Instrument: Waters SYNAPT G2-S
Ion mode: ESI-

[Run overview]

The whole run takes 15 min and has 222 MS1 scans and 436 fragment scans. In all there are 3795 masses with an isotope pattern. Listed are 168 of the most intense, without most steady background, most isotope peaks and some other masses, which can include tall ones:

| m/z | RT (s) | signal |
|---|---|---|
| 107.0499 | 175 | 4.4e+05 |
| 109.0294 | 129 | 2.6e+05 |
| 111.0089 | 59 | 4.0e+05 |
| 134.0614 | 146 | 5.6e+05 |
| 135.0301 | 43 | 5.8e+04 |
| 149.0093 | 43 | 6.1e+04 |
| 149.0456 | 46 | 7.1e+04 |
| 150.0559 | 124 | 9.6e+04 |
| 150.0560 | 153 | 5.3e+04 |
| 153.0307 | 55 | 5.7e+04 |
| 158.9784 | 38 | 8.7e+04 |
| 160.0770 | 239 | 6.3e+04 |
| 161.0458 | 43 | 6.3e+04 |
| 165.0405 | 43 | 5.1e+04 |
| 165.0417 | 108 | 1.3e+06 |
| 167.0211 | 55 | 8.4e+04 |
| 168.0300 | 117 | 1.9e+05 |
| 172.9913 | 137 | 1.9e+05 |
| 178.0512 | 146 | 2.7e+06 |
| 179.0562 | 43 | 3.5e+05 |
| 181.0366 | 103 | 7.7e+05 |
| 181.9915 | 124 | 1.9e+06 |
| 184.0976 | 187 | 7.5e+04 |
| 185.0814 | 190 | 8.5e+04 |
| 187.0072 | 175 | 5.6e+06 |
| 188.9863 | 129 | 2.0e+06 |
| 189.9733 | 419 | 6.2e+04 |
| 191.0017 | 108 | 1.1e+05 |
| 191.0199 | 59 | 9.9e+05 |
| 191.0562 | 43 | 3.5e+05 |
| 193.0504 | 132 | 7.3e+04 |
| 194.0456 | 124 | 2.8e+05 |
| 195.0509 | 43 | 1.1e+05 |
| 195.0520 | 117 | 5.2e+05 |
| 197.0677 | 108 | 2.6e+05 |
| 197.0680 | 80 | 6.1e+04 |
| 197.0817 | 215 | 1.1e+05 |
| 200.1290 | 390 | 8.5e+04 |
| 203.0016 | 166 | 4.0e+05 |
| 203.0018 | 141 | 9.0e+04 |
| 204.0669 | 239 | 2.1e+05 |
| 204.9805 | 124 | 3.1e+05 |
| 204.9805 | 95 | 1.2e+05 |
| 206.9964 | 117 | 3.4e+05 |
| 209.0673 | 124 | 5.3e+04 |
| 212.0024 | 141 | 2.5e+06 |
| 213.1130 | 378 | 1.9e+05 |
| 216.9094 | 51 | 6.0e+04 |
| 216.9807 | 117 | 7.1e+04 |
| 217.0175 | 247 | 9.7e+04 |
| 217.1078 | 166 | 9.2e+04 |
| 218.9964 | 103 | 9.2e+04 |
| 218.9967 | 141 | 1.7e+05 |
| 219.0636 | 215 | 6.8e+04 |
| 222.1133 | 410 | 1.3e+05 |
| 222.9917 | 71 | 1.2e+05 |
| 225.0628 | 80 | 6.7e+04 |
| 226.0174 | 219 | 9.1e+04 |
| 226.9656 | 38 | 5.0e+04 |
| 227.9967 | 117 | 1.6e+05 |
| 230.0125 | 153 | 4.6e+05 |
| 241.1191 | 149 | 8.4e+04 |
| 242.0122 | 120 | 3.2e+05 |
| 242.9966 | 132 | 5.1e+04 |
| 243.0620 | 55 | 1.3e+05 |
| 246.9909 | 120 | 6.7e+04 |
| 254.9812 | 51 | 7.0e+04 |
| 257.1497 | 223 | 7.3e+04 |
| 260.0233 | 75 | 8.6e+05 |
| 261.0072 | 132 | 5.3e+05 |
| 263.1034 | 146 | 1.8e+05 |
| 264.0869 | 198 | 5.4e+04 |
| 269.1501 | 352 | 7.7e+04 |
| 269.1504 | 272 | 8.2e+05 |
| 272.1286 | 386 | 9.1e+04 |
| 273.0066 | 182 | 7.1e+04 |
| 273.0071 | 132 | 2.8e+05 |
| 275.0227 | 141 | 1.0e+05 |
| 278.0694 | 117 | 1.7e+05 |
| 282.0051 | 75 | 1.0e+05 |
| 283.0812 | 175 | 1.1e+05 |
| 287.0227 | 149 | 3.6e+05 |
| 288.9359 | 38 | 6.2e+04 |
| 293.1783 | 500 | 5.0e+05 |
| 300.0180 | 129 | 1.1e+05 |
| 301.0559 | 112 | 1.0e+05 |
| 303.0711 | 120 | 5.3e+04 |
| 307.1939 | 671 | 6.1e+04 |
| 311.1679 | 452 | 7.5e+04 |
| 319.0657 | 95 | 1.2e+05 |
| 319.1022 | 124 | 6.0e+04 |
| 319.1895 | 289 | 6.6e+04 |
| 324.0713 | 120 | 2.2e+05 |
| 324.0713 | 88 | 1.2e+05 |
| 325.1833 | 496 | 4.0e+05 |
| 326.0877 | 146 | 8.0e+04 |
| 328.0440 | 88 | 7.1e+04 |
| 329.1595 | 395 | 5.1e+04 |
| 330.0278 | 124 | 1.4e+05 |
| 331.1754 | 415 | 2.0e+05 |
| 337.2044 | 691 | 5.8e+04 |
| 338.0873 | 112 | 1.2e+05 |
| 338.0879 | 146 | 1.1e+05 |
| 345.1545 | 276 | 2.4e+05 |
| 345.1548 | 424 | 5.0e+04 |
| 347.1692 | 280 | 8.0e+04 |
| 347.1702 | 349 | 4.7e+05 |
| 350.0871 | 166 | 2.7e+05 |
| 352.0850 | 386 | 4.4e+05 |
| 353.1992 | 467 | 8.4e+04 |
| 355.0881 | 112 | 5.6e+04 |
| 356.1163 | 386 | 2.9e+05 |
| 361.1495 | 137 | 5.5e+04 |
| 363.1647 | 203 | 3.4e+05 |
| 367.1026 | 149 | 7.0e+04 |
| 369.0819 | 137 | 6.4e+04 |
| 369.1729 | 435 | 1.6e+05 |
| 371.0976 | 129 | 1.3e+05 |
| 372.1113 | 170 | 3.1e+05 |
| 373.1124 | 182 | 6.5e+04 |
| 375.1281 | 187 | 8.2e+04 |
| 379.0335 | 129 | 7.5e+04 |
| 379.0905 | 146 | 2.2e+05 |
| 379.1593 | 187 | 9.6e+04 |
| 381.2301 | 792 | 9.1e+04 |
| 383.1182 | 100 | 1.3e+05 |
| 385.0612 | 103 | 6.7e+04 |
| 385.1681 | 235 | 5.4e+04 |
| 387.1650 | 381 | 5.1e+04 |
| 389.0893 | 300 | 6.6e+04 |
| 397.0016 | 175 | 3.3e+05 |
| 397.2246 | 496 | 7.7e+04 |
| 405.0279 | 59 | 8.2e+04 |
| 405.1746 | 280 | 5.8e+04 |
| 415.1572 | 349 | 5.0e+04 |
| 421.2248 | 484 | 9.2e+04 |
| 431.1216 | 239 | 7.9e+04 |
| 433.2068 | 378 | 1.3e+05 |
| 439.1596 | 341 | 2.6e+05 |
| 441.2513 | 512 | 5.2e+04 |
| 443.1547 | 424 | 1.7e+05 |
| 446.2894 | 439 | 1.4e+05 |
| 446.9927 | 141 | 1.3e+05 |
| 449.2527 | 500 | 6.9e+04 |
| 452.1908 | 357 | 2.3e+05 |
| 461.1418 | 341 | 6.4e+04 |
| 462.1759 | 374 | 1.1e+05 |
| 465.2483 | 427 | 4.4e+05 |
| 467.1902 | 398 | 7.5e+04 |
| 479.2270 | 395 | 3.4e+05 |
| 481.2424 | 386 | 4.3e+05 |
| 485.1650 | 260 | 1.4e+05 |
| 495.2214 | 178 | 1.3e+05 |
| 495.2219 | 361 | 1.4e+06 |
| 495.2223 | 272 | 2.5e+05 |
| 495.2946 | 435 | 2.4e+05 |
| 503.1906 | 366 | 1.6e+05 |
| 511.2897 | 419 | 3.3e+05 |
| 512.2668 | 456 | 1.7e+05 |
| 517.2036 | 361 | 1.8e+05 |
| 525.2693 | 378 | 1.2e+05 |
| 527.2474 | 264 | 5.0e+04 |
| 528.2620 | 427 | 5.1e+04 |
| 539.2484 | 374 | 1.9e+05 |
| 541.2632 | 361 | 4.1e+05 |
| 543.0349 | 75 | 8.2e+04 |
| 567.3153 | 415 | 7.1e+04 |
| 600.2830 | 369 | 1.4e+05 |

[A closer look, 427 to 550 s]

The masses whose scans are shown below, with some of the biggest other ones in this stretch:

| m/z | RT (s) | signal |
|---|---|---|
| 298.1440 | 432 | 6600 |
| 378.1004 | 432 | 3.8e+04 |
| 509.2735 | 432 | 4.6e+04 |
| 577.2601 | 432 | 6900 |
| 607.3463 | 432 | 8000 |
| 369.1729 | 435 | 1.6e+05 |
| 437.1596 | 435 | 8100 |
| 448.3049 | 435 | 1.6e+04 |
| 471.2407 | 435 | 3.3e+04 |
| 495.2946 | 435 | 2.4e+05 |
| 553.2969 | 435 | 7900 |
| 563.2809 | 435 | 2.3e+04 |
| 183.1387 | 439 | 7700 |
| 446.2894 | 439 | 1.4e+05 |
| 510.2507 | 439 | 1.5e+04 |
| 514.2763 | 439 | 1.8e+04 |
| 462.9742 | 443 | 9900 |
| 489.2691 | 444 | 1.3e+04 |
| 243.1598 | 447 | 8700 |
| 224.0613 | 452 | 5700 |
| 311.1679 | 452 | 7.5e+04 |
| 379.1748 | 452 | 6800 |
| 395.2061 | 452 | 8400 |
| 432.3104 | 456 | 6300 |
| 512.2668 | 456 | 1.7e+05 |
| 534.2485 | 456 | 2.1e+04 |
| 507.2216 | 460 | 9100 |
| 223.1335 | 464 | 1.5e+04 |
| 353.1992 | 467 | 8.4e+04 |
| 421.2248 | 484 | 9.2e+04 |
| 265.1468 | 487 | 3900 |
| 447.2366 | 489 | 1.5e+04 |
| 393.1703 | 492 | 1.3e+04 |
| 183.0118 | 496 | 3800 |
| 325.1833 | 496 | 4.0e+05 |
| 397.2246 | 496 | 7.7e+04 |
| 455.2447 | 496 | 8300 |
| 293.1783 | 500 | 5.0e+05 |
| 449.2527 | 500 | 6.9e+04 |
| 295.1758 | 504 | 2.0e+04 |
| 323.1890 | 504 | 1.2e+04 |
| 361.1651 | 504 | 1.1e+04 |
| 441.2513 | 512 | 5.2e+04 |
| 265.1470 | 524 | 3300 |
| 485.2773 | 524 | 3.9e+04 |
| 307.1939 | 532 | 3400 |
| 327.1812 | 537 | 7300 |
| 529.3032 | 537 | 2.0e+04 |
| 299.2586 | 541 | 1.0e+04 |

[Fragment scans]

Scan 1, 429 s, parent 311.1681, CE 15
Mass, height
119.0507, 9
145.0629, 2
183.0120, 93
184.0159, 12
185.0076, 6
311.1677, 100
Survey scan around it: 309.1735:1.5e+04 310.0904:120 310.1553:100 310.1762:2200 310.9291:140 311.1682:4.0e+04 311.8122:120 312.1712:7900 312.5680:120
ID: Likely formula C17H28O3S ([M-H]-, ion C17H27O3S-). Class: Benzene and substituted derivatives.
Ranked candidates for C17H28O3S [M-H]-:
- 4-undecan-3-ylbenzenesulfonic acid, CCCCCCCCC(CC)c1ccc(S(=O)(=O)O)cc1, p=0.13
- 4-undecan-6-ylbenzenesulfonic acid, CCCCCC(CCCCC)c1ccc(S(=O)(=O)O)cc1, p=0.11
- C11-LAS, CCCCCCC(CCCC)c1ccc(S(=O)(=O)O)cc1, p=0.07
- 4-undecan-2-ylbenzenesulfonic acid, CCCCCCCCCC(C)c1ccc(S(=O)(=O)O)cc1, p=0.07
- something else, p=0.62
Peak assignments:
- 311.1677: C17H27O3S- precursor
- 183.0120: C8H7O3S-
- 119.0507: C8H7O-

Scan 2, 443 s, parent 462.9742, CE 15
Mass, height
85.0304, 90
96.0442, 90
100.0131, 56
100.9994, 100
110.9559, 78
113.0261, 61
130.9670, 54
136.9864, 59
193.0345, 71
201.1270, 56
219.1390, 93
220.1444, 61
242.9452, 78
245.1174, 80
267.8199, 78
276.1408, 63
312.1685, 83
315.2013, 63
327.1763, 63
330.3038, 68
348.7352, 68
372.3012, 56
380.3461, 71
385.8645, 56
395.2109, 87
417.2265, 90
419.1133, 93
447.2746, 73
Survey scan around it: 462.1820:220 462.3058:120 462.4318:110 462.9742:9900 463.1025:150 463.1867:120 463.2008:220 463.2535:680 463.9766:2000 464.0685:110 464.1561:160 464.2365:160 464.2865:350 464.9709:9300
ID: Best ion formula, uncertain: C18H14Cl3O8-. A better scan would help confirm this. Much of the strong signal is not assigned to this ion.

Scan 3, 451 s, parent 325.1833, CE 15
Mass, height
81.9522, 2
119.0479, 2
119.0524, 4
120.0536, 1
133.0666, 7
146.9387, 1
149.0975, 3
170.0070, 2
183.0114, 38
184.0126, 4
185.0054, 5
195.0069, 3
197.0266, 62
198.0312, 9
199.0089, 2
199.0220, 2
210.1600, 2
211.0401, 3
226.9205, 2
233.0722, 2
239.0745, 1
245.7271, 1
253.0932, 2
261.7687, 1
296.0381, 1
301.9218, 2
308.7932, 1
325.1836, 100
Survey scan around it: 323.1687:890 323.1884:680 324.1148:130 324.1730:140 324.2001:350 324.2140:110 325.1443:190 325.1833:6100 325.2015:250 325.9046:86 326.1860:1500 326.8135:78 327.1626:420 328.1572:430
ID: Likely formula C18H30O3S ([M-H]-, ion C18H29O3S-). Class: Benzene and substituted derivatives. A better scan would help confirm this.
Ranked candidates for C18H30O3S [M-H]-:
- 4-dodecan-6-ylbenzenesulfonic acid, CCCCCCC(CCCCC)c1ccc(S(=O)(=O)O)cc1, p=0.21
- 4-dodecan-3-ylbenzenesulfonic acid, CCCCCCCCCC(CC)c1ccc(S(=O)(=O)O)cc1, p=0.12
- 4-dodecan-5-ylbenzenesulfonic acid, CCCCCCCC(CCCC)c1ccc(S(=O)(=O)O)cc1, p=0.10
- Dodecylbenzenesulfonic acid, CCCCCCCCCCCCc1ccc(S(=O)(=O)O)cc1, p=0.04
- 4-dodecan-4-ylbenzenesulfonic acid, CCCCCCCCC(CCC)c1ccc(S(=O)(=O)O)cc1, p=0.03
- something else, p=0.50
Peak assignments:
- 325.1836: C18H29O3S- precursor
- 197.0266: C9H9O3S-
- 183.0114: C8H7O3S-
- 149.0975: C10H13O-
- 133.0666: C9H9O-
- 119.0524: C5H11OS-

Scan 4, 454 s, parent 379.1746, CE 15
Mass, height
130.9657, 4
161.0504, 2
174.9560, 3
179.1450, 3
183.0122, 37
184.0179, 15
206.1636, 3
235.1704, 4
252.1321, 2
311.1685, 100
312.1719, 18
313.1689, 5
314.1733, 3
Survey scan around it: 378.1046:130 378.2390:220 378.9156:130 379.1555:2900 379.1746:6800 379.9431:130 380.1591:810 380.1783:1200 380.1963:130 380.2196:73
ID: Best ion formula, uncertain: C18H26F3O5-. Another ion of the same compound would help confirm this.
Peak assignments:
- 183.0122: C5H5F2O5-

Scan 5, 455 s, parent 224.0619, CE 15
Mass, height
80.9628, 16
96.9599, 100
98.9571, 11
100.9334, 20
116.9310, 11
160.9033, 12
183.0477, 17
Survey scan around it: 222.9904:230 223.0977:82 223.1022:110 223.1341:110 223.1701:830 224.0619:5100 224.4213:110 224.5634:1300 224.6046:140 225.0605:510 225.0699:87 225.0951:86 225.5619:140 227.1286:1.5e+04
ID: Reads as multiply charged ion. Another ion of the same compound would help confirm this.

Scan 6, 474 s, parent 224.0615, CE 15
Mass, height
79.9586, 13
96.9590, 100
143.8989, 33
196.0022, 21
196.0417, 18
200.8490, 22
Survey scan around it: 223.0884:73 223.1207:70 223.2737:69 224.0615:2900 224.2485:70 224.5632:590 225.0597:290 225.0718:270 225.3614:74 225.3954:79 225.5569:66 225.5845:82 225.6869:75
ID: Best ion formula, uncertain: C7H14NO5S-. A better scan would help confirm this.
Peak assignments:
- 96.9590: HO4S-

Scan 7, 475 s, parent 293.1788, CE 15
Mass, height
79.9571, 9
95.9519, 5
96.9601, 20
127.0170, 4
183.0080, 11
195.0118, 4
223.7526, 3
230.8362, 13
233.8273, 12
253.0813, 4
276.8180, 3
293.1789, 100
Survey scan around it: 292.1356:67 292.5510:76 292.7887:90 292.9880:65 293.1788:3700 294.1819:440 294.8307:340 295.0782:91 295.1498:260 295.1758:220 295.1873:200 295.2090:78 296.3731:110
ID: Tentatively Myristyl sulfate, CCCCCCCCCCCCCCOS(=O)(=O)O or a related isomer (C14H30O4S, [M-H]-).

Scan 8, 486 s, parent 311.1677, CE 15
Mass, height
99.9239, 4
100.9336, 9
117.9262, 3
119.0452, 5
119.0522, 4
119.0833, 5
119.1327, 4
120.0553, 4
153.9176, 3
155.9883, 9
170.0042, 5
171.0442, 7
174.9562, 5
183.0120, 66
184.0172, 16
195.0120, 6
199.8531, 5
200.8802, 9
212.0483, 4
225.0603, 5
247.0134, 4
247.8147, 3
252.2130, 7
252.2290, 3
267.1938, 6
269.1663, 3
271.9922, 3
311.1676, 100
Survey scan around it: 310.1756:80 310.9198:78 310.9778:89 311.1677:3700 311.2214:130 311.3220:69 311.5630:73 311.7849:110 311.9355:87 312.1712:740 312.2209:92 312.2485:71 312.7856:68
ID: Likely formula C17H28O3S ([M-H]-, ion C17H27O3S-). Class: Benzene and substituted derivatives.
Ranked candidates for C17H28O3S [M-H]-:
- 4-undecylbenzenesulfonic acid, CCCCCCCCCCCc1ccc(S(=O)(=O)O)cc1, p=0.37
- 4-undecan-3-ylbenzenesulfonic acid, CCCCCCCCC(CC)c1ccc(S(=O)(=O)O)cc1, p=0.03
- something else, p=0.60
Peak assignments:
- 311.1676: C17H27O3S- precursor
- 225.0603: C11H13O3S-
- 183.0120: C8H7O3S-

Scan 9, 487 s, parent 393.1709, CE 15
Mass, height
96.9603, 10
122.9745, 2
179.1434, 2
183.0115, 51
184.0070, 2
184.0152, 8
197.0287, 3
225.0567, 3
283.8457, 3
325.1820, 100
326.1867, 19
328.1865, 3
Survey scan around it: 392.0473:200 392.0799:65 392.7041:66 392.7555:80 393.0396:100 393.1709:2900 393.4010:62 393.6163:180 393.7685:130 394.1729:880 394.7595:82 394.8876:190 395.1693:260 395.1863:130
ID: This mass peaks at the same time as that of scan 3, and together they fit one molecule, C18H30O3S, as [M-H]- there and [M-H+HCOONa]- here. Tentatively 4-dodecan-6-ylbenzenesulfonic acid, CCCCCCC(CCCCC)c1ccc(S(=O)(=O)O)cc1 or a related isomer (C18H30O3S, [M-H+HCOONa]-). Class: Benzene and substituted derivatives. Another ion of the same compound would help confirm this.
Peak assignments:
- 96.9603: HO4S-

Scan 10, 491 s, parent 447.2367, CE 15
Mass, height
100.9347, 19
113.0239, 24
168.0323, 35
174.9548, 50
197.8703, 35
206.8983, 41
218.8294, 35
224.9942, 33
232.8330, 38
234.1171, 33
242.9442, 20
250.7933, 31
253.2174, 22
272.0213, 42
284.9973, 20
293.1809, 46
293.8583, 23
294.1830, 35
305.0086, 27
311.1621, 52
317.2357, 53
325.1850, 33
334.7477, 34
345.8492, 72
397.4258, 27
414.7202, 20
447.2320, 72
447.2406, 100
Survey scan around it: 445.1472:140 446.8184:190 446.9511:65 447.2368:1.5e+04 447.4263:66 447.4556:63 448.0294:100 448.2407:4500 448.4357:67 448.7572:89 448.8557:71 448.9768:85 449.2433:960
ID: Best ion formula, uncertain: C25H35O7-. A better scan would help confirm this. Much of the strong signal is not assigned to this ion.

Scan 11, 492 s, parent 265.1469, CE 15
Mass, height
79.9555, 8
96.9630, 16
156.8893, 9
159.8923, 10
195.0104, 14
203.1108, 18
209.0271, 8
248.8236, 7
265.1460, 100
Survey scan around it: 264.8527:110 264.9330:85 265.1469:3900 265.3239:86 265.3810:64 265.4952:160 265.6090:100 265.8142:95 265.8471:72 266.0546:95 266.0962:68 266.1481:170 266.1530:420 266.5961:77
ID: Best ion formula, uncertain: C12H25O4S-.

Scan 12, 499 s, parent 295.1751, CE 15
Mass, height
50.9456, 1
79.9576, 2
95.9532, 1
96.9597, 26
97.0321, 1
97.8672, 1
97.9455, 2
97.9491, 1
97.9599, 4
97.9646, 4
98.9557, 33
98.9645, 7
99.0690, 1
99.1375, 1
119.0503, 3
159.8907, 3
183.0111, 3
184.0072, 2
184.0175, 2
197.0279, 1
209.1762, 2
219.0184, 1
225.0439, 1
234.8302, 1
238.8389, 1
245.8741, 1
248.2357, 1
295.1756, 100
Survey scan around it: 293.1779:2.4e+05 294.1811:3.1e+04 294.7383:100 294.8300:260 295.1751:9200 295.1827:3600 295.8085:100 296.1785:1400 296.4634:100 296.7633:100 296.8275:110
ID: Reads as inorganic or metal-containing ion.

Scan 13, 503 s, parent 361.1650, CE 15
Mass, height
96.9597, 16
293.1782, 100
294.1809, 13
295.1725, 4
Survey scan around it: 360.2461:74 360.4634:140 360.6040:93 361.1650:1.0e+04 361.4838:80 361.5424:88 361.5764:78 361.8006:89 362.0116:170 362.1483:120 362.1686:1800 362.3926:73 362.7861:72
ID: This mass peaks at the same time as that of scan 7, and together they fit one molecule, C14H30O4S, as [M-H]- there and [M-H+HCOONa]- here. Going by this scan only: Tentatively sodium-tetradecyl-sulfate, CCCCC(CC)CCC(CC(C)C)OS(=O)(=O)O or a related isomer (C14H30O4S, [M-H+HCOONa]-). Another ion of the same compound would help confirm this.
Peak assignments:
- 293.1782: C14H29O4S-
- 96.9597: HO4S-

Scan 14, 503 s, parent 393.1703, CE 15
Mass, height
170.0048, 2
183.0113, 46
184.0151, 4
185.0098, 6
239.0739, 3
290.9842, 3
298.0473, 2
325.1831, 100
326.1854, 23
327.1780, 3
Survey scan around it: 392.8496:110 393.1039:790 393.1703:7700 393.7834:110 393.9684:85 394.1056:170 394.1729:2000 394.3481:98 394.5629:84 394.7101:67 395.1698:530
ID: This mass peaks at the same time as that of scan 3, and together they fit one molecule, C18H30O3S, as [M-H]- there and [M-H+HCOONa]- here. Tentatively 4-dodecan-6-ylbenzenesulfonic acid, CCCCCCC(CCCCC)c1ccc(S(=O)(=O)O)cc1 or a related isomer (C18H30O3S, [M-H+HCOONa]-). Class: Benzene and substituted derivatives. Another ion of the same compound would help confirm this.

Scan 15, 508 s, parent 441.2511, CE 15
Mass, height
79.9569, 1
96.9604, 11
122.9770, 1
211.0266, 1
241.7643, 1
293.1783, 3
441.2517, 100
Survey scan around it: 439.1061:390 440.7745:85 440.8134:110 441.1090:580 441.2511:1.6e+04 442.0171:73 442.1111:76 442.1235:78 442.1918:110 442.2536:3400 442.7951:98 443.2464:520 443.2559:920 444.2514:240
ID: Tentatively CCCCCCCCCCCCOCCOCCOCCOCCOS(=O)(=O)O or a related isomer (C20H42O8S, [M-H]-). Class: Organic sulfuric acids and derivatives.
Peak assignments:
- 441.2517: C20H41O8S- precursor
- 122.9770: C2H3O4S-
- 96.9604: HO4S-

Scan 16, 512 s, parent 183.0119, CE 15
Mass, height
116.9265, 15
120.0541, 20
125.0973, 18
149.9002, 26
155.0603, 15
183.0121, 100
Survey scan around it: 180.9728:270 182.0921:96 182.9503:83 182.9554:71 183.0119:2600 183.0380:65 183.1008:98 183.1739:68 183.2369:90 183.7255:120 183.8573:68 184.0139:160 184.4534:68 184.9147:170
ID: Comes out with scan 14, whose fragments include this mass, so it may be a piece broken off in the ion source. From this scan alone: Best ion formula, uncertain: C8H7O3S-. Possibly formed in the source.

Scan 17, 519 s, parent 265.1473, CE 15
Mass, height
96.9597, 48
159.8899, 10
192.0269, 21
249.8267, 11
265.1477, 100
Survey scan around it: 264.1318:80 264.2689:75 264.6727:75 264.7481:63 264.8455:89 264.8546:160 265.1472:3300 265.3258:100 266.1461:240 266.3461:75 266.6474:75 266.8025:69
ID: Likely formula C12H26O4S ([M-H]-, ion C12H25O4S-). Class: Organic sulfuric acids and derivatives.
Ranked candidates for C12H26O4S [M-H]-:
- Dodecyl sulfate, CCCCCCCCCCCCOS(=O)(=O)O, p=0.37
- something else, p=0.63
Peak assignments:
- 265.1477: C12H25O4S- precursor
- 96.9597: HO4S-

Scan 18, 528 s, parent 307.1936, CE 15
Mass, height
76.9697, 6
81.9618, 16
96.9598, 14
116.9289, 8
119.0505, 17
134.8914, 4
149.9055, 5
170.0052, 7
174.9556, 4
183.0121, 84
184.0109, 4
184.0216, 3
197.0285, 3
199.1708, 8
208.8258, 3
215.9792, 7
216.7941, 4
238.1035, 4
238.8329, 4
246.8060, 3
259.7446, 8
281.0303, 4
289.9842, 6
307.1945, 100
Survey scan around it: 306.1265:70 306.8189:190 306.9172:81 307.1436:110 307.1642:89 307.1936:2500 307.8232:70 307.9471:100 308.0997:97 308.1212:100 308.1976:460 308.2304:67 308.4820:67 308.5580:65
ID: Best ion formula, uncertain: C18H27O4-. A better scan would help confirm this.

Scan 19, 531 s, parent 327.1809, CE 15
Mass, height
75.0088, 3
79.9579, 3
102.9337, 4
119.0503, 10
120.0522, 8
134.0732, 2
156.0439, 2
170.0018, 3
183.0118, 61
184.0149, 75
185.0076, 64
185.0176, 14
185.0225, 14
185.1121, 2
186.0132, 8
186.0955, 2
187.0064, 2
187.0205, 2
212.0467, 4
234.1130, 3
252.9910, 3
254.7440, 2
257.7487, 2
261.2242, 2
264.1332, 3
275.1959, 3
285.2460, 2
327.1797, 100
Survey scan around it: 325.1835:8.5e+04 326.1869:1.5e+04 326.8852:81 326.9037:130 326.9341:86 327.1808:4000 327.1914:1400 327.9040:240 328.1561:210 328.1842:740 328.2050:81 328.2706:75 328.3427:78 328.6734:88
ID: Best ion formula, uncertain: C18H29O3S-. The selected precursor is its M+2 isotope peak.

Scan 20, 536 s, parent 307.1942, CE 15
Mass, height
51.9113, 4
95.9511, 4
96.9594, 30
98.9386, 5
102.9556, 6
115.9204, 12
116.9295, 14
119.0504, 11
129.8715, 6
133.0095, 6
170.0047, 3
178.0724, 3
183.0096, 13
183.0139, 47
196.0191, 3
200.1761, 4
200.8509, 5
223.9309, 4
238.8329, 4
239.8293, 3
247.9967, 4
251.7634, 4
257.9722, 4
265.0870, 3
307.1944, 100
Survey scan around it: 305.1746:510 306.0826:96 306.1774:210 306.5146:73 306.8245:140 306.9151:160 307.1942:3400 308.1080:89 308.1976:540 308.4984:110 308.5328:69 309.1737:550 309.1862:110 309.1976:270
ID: Best ion formula, uncertain: C18H27O4-. A better scan would help confirm this. Much of the strong signal is not assigned to this ion.

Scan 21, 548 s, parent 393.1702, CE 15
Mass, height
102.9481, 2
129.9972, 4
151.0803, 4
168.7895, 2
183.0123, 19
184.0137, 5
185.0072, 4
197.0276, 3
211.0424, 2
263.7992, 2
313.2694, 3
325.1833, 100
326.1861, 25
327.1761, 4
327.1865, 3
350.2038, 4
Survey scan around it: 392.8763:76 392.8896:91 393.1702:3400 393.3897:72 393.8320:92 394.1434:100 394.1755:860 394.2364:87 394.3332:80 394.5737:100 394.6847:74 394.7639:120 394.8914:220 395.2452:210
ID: This mass peaks at the same time as that of scan 3, and the two masses fit one molecule, C18H30O3S, as [M-H]- there and [M-H+HCOONa]- here. Going by this scan only: Tentative formulas, best first: C16H29N2O7S-, score 0.25.

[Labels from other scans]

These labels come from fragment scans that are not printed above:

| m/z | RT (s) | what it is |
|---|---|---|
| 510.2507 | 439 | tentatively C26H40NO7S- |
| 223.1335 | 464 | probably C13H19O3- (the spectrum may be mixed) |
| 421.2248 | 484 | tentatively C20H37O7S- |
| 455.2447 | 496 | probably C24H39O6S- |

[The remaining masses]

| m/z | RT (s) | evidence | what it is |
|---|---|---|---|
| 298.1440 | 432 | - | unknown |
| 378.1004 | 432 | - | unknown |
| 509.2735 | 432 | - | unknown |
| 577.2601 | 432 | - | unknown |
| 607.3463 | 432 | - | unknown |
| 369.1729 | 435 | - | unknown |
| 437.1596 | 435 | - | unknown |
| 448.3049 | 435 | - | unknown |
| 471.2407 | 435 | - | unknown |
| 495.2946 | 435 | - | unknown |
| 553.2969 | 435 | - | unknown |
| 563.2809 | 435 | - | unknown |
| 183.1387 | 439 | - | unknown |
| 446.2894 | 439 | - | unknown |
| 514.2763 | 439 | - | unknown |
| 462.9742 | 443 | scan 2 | tentatively C18H14Cl3O8- (the spectrum may be mixed) |
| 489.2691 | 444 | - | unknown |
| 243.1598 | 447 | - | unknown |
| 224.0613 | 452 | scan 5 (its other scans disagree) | probably a multiply charged ion |
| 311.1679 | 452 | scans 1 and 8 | probably C17H28O3S [M-H]- |
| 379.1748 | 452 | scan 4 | tentatively C18H26F3O5- |
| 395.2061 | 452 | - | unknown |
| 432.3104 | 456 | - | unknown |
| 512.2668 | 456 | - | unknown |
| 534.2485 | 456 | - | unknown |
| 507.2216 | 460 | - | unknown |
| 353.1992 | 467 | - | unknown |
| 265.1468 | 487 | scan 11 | tentatively C12H25O4S- |
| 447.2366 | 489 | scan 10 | tentatively C25H35O7- (the spectrum may be mixed) |
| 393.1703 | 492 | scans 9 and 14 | tentatively 4-dodecan-6-ylbenzenesulfonic acid or an isomer, C18H30O3S [M-H+HCOONa]-, usually a lab contaminant |
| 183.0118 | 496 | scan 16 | tentatively C8H7O3S- |
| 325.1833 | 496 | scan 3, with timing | probably [M-H]- of the molecule that gives 393.1703 (tentatively 4-dodecan-6-ylbenzenesulfonic acid or an isomer), usually a lab contaminant |
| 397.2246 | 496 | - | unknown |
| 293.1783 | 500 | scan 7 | tentatively Myristyl sulfate or an isomer, C14H30O4S [M-H]-, usually a lab contaminant |
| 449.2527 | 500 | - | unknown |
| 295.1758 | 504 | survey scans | probably an isotope peak of 293.1783 |
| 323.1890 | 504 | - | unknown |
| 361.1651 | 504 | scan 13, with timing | tentatively sodium-tetradecyl-sulfate or an isomer, C14H30O4S [M-H+HCOONa]-, usually a lab contaminant, though it may just be [M-H+HCOONa]- of the molecule that gives 293.1783 (tentatively Myristyl sulfate or an isomer), usually a lab contaminant |
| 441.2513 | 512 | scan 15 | tentatively CCCCCCCCCCCCOCCOCCOCCOCCOS(=O)(=O)O or an isomer, C20H42O8S [M-H]-, usually a lab contaminant |
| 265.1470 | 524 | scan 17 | probably C12H26O4S [M-H]- |
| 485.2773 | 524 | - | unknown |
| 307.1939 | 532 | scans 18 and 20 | tentatively C18H27O4- |
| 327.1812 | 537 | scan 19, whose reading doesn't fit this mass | unknown |
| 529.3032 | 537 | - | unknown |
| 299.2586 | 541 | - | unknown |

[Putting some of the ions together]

- At 492 s, 2 masses probably come from one molecule, tentatively 4-dodecan-6-ylbenzenesulfonic acid or an isomer (C18H30O3S), usually a lab contaminant: 393.1703 [M-H+HCOONa]- and 325.1833 [M-H]-.